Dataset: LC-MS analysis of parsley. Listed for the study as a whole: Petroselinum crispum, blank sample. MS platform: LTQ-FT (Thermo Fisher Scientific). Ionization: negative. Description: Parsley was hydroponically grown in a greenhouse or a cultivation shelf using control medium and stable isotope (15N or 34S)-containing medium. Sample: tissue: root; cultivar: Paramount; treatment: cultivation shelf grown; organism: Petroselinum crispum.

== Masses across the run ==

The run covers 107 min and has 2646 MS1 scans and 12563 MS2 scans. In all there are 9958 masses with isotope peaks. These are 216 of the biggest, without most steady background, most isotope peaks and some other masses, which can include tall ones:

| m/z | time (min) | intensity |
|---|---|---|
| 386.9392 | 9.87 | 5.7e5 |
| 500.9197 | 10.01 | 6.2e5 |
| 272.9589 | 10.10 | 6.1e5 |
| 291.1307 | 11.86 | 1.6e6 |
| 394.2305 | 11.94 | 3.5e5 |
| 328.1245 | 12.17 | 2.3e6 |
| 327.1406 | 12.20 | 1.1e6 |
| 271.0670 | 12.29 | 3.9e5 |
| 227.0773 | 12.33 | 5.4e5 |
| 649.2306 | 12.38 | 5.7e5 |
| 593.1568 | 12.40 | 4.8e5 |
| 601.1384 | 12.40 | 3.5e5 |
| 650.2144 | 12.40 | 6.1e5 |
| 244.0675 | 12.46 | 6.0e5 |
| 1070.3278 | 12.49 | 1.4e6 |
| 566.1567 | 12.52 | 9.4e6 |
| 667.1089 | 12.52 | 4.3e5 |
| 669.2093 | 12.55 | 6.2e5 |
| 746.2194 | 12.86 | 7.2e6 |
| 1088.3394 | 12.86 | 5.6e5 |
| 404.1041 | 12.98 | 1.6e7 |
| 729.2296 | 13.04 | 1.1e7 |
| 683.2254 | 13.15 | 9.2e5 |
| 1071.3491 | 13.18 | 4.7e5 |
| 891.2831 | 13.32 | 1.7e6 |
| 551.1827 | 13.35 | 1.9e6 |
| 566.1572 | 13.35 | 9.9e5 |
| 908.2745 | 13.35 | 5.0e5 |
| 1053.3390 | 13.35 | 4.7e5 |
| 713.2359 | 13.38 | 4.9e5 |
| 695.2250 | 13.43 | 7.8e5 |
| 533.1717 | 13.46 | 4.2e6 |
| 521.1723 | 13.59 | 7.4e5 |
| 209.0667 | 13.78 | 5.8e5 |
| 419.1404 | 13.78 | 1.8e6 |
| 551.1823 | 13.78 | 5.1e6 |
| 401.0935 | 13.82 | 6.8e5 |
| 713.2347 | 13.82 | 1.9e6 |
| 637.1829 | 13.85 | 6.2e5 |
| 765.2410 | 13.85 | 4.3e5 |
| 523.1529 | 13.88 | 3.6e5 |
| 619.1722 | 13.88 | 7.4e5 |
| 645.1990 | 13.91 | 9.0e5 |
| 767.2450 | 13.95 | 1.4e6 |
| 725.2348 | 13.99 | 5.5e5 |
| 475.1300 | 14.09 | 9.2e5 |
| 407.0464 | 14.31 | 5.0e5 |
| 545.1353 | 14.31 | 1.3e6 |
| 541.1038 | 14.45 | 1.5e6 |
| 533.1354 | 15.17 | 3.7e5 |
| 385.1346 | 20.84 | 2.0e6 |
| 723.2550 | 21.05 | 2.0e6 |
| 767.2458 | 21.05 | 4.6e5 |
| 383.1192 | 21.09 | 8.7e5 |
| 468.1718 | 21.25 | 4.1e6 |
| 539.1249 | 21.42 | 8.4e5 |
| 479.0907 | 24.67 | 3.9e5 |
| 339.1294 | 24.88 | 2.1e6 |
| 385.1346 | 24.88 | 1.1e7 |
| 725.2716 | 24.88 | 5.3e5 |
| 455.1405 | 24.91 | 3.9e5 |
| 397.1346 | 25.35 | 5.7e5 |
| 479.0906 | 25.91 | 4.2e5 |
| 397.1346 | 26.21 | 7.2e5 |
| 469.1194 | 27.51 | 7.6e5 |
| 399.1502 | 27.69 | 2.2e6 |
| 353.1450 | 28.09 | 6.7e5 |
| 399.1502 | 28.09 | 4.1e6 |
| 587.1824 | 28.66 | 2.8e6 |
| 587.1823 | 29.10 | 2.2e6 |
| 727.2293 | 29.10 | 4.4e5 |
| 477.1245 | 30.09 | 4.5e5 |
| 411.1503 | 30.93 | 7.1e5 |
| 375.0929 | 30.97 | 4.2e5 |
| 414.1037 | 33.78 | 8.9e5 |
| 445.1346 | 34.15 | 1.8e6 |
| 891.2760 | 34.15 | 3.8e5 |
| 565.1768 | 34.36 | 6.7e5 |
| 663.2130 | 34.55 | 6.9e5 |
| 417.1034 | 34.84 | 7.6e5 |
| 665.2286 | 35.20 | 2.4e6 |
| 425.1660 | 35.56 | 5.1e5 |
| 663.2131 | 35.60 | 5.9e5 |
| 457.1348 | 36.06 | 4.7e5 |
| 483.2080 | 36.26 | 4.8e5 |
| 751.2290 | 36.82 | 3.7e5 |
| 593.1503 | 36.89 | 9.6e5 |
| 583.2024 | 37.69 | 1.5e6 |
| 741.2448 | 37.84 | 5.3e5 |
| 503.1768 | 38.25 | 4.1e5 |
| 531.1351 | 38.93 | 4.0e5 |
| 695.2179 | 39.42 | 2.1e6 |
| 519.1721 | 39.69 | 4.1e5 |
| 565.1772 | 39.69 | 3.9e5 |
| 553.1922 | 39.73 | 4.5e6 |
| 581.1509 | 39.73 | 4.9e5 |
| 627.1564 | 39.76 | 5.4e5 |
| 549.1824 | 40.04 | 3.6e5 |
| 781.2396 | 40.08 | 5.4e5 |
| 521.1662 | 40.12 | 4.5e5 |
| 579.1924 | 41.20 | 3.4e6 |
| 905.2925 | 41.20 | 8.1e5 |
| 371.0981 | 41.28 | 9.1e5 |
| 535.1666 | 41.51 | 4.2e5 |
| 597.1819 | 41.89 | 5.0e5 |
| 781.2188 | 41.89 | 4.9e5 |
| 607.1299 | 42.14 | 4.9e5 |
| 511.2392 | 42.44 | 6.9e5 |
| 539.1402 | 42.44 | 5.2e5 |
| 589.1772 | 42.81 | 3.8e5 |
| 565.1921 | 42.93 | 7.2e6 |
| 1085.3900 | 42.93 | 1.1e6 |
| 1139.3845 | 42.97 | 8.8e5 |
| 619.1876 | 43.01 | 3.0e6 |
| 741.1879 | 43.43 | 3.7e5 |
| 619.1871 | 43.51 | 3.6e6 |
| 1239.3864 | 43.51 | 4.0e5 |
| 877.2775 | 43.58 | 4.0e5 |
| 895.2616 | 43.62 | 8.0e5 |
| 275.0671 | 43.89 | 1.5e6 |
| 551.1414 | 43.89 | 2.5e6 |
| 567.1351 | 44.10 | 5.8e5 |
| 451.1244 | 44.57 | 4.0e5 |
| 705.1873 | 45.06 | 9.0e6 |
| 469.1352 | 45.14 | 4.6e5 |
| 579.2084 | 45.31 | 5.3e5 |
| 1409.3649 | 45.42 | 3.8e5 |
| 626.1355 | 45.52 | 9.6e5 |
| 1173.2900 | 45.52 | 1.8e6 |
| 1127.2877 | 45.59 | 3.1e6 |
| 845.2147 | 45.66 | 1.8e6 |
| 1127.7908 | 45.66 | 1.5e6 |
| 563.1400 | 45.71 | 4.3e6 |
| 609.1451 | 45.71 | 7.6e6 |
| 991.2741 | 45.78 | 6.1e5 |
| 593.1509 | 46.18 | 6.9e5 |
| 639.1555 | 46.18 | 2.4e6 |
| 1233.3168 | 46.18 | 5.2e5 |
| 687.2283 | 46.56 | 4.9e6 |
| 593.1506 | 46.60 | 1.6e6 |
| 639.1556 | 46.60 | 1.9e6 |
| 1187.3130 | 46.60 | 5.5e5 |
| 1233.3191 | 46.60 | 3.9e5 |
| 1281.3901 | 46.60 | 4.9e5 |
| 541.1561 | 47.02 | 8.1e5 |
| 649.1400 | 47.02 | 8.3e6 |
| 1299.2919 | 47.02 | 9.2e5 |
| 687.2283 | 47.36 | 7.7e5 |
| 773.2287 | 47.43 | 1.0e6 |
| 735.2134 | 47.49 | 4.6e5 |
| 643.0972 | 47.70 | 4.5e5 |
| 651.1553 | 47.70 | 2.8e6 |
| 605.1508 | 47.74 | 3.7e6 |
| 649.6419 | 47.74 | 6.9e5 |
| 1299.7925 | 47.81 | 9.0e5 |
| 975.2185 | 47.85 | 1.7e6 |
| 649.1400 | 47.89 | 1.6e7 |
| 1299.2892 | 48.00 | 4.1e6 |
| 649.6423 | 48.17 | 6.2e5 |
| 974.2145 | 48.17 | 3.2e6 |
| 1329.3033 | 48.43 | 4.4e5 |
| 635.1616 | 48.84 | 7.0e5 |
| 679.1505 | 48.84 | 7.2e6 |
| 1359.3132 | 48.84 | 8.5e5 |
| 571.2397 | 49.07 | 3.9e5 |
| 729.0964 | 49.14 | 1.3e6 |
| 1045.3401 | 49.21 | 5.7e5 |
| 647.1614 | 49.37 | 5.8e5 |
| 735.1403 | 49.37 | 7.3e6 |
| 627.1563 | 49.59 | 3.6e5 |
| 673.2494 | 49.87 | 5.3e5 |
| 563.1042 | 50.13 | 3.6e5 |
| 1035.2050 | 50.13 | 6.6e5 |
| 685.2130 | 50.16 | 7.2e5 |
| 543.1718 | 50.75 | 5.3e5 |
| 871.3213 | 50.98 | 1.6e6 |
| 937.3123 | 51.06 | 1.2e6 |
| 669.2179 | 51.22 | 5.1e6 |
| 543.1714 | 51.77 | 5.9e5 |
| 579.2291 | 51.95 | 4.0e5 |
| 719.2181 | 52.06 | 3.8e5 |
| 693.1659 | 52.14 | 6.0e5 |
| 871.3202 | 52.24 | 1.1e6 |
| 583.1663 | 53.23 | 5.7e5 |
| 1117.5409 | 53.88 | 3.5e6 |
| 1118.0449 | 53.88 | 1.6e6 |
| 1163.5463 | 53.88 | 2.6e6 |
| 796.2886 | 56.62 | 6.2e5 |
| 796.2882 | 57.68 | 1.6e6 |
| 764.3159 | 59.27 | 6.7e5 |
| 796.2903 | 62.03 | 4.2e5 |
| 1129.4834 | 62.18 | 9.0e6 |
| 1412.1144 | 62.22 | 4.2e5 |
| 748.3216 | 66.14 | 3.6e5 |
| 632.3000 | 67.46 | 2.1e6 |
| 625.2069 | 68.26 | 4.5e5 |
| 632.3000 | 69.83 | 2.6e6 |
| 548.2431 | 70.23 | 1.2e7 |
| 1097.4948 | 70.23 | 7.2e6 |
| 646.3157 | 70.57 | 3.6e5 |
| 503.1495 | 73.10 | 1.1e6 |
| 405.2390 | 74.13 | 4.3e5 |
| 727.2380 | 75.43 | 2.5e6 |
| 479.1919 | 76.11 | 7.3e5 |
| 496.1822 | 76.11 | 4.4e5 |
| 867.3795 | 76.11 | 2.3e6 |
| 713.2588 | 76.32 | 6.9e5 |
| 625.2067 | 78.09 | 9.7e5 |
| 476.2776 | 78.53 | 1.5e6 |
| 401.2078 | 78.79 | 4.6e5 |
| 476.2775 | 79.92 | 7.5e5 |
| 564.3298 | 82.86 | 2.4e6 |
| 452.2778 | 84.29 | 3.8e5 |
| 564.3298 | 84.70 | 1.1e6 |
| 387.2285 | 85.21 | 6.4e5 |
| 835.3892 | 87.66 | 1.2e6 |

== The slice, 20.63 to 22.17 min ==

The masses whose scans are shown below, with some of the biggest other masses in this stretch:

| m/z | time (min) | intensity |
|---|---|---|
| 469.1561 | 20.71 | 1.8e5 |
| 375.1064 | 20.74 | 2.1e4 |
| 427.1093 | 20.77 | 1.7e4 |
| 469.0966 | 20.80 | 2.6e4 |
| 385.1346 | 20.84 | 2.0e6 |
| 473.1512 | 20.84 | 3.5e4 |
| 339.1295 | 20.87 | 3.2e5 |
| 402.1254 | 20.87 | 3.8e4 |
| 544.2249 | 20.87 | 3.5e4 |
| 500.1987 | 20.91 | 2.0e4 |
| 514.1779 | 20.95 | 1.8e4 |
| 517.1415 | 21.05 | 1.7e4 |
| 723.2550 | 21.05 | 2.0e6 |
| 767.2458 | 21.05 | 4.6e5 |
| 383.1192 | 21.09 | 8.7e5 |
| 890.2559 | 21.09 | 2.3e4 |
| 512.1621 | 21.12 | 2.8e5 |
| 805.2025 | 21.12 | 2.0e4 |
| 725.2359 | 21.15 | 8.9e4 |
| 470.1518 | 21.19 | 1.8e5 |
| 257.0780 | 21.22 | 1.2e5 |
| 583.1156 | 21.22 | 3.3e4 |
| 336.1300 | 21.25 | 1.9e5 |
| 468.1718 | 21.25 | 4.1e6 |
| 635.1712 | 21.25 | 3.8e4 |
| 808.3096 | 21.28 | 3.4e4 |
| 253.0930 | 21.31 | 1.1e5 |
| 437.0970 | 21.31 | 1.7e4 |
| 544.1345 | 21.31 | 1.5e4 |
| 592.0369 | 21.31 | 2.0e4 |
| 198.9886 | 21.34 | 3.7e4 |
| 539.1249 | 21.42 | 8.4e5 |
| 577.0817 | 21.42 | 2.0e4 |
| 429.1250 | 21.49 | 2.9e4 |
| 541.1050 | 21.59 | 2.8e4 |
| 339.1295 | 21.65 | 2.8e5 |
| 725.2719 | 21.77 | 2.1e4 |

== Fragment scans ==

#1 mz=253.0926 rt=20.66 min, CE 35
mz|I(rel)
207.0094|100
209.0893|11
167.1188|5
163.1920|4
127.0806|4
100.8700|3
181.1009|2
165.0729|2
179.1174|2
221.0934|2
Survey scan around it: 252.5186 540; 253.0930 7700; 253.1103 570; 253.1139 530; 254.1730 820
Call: Ion formula probably C9H17O8-. A better scan would help confirm this. Some main peaks are unassigned, so the spectrum may be mixed.

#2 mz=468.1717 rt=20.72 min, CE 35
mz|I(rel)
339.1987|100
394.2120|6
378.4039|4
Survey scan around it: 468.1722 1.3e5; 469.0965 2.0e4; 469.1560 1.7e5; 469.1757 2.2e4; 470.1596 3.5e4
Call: [M-H]- of C23H25ClFN7O; best candidate, uncertain: Gandotinib, Cc1cc(Nc2cc(CN3CCOCC3)c3nc(C)c(Cc4ccc(Cl)cc4F)n3n2)n[nH]1. (p = 0.56).
Peak assignments:
339.1987: C20H24FN4-

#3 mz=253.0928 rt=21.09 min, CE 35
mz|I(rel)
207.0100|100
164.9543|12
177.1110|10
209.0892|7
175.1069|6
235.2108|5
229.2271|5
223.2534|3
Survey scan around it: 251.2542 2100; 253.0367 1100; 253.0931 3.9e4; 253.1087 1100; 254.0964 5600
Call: Ion formula probably C9H17O8-. A better scan would help confirm this. Some main peaks are unassigned, so the spectrum may be mixed.

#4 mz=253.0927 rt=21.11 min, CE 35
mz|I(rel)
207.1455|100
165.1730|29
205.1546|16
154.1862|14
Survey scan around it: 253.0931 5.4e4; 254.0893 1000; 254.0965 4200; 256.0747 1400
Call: Ion formula probably C9H17O8-. A better scan would help confirm this. Some main peaks are unassigned, so the spectrum may be mixed.

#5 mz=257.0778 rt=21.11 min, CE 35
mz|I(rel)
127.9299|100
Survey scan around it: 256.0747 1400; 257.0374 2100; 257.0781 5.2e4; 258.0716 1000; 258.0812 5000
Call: Ion formula probably C10H13N2O6-. A better scan would help confirm this. Some main peaks are unassigned, so the spectrum may be mixed.

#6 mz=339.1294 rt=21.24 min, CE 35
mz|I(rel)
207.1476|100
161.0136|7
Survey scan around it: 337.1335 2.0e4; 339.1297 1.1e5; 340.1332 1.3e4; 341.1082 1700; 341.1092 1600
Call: The ion is C13H23O10-. A better scan would help confirm this. Some main peaks are unassigned, so the spectrum may be mixed.

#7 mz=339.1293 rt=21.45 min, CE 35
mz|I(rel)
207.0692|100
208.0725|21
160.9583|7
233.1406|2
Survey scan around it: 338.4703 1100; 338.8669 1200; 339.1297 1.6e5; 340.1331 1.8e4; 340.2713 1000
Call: The ion is C13H23O10-. A better scan would help confirm this. Some main peaks are unassigned, so the spectrum may be mixed.

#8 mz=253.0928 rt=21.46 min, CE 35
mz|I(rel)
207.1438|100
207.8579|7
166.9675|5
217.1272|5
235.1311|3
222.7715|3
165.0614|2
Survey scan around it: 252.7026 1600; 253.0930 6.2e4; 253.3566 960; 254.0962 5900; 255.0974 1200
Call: Ion formula probably C9H17O8-. Some main peaks are unassigned, so the spectrum may be mixed.

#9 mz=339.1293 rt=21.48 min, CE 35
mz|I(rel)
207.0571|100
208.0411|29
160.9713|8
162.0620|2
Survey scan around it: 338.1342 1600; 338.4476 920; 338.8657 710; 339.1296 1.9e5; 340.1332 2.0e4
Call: The ion is C13H23O10-. A better scan would help confirm this. Some main peaks are unassigned, so the spectrum may be mixed.

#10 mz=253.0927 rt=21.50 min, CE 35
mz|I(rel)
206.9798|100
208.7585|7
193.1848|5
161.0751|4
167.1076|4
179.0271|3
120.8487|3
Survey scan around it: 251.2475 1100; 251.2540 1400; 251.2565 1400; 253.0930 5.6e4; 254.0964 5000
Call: Ion formula probably C9H17O8-. Some main peaks are unassigned, so the spectrum may be mixed.

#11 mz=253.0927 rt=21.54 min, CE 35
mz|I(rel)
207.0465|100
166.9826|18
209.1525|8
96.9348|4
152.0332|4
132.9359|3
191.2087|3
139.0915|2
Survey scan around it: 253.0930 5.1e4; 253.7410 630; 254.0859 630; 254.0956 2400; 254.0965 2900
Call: Ion formula probably C9H17O8-. Some main peaks are unassigned, so the spectrum may be mixed.

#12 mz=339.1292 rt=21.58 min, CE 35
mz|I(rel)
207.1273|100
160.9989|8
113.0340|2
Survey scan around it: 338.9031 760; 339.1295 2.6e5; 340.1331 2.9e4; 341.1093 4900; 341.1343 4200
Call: The ion is C13H23O10-. A better scan would help confirm this. Some main peaks are unassigned, so the spectrum may be mixed.

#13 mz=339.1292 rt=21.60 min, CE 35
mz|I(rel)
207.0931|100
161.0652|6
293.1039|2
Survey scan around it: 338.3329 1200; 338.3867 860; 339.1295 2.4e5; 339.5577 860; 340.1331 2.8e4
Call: The ion is C13H23O10-. A better scan would help confirm this. Some main peaks are unassigned, so the spectrum may be mixed.

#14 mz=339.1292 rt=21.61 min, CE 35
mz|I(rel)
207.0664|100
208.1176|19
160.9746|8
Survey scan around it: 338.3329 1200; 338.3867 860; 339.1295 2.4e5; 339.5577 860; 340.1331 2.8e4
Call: Likely formula C13H24O10 ([M-H]-, ion C13H23O10-). A better scan would help confirm this. (p = 0.81).
Peak assignments:
207.0664: C11H11O4-

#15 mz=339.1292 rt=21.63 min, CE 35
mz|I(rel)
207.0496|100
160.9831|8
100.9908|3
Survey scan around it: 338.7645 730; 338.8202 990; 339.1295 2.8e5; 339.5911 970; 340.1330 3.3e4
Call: The ion is C13H23O10-. A better scan would help confirm this.

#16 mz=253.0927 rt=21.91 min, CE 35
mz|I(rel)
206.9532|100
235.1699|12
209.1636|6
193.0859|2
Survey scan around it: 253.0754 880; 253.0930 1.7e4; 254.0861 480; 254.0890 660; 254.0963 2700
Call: Ion formula probably C9H17O8-. A better scan would help confirm this. Some main peaks are unassigned, so the spectrum may be mixed.

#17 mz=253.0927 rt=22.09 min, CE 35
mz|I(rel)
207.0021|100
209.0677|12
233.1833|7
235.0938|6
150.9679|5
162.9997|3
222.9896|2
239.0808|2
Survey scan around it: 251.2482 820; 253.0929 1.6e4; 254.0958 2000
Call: Ion formula probably C9H17O8-. A better scan would help confirm this. Some main peaks are unassigned, so the spectrum may be mixed.

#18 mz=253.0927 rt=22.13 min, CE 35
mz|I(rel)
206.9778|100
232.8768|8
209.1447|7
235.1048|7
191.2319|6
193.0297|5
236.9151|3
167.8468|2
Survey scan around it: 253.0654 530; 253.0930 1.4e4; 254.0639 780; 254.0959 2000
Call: Ion formula probably C9H17O8-. A better scan would help confirm this. Some main peaks are unassigned, so the spectrum may be mixed.

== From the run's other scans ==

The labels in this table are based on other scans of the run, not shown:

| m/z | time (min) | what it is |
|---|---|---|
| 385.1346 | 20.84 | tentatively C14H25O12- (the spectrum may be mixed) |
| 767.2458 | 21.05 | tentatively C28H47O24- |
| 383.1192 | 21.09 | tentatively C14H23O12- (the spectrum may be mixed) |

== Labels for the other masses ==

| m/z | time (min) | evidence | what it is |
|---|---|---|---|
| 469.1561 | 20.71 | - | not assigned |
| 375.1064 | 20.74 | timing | probably [M+Cl]- of the molecule that gives 385.1346 (tentatively C13H24O10) |
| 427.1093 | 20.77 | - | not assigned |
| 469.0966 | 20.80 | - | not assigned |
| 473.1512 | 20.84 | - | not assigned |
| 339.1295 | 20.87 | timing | probably [M-H]- of the molecule that gives 385.1346 (tentatively C13H24O10) |
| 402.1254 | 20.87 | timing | probably [M+NO3]- of the molecule that gives 385.1346 (tentatively C13H24O10) |
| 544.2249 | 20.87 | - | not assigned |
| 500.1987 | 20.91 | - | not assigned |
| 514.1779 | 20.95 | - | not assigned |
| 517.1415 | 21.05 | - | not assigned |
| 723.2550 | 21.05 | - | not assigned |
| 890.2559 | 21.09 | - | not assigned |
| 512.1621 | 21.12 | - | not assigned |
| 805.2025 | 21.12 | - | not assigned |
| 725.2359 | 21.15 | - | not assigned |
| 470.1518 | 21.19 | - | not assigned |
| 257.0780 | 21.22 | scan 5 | tentatively C10H13N2O6- (the spectrum may be mixed) |
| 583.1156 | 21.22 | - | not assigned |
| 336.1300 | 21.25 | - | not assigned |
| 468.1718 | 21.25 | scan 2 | tentatively Gandotinib, C23H25ClFN7O [M-H]- |
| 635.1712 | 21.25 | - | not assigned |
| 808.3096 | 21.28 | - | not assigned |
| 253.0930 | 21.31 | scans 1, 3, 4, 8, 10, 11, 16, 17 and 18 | tentatively C9H17O8- (the spectrum may be mixed) |
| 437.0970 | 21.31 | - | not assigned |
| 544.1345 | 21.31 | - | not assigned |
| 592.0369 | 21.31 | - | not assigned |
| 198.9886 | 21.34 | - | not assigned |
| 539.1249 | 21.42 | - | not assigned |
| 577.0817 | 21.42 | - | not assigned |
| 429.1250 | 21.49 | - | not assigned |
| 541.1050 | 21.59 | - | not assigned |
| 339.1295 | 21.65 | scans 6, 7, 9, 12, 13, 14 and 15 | probably C13H24O10 [M-H]- |
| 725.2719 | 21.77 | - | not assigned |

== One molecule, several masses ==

- At 20.84 min, 4 masses probably come from one molecule, C13H24O10: 385.1346 [M+HCOO]-, 339.1295 [M-H]-, 375.1064 [M+Cl]- and 402.1254 [M+NO3]-.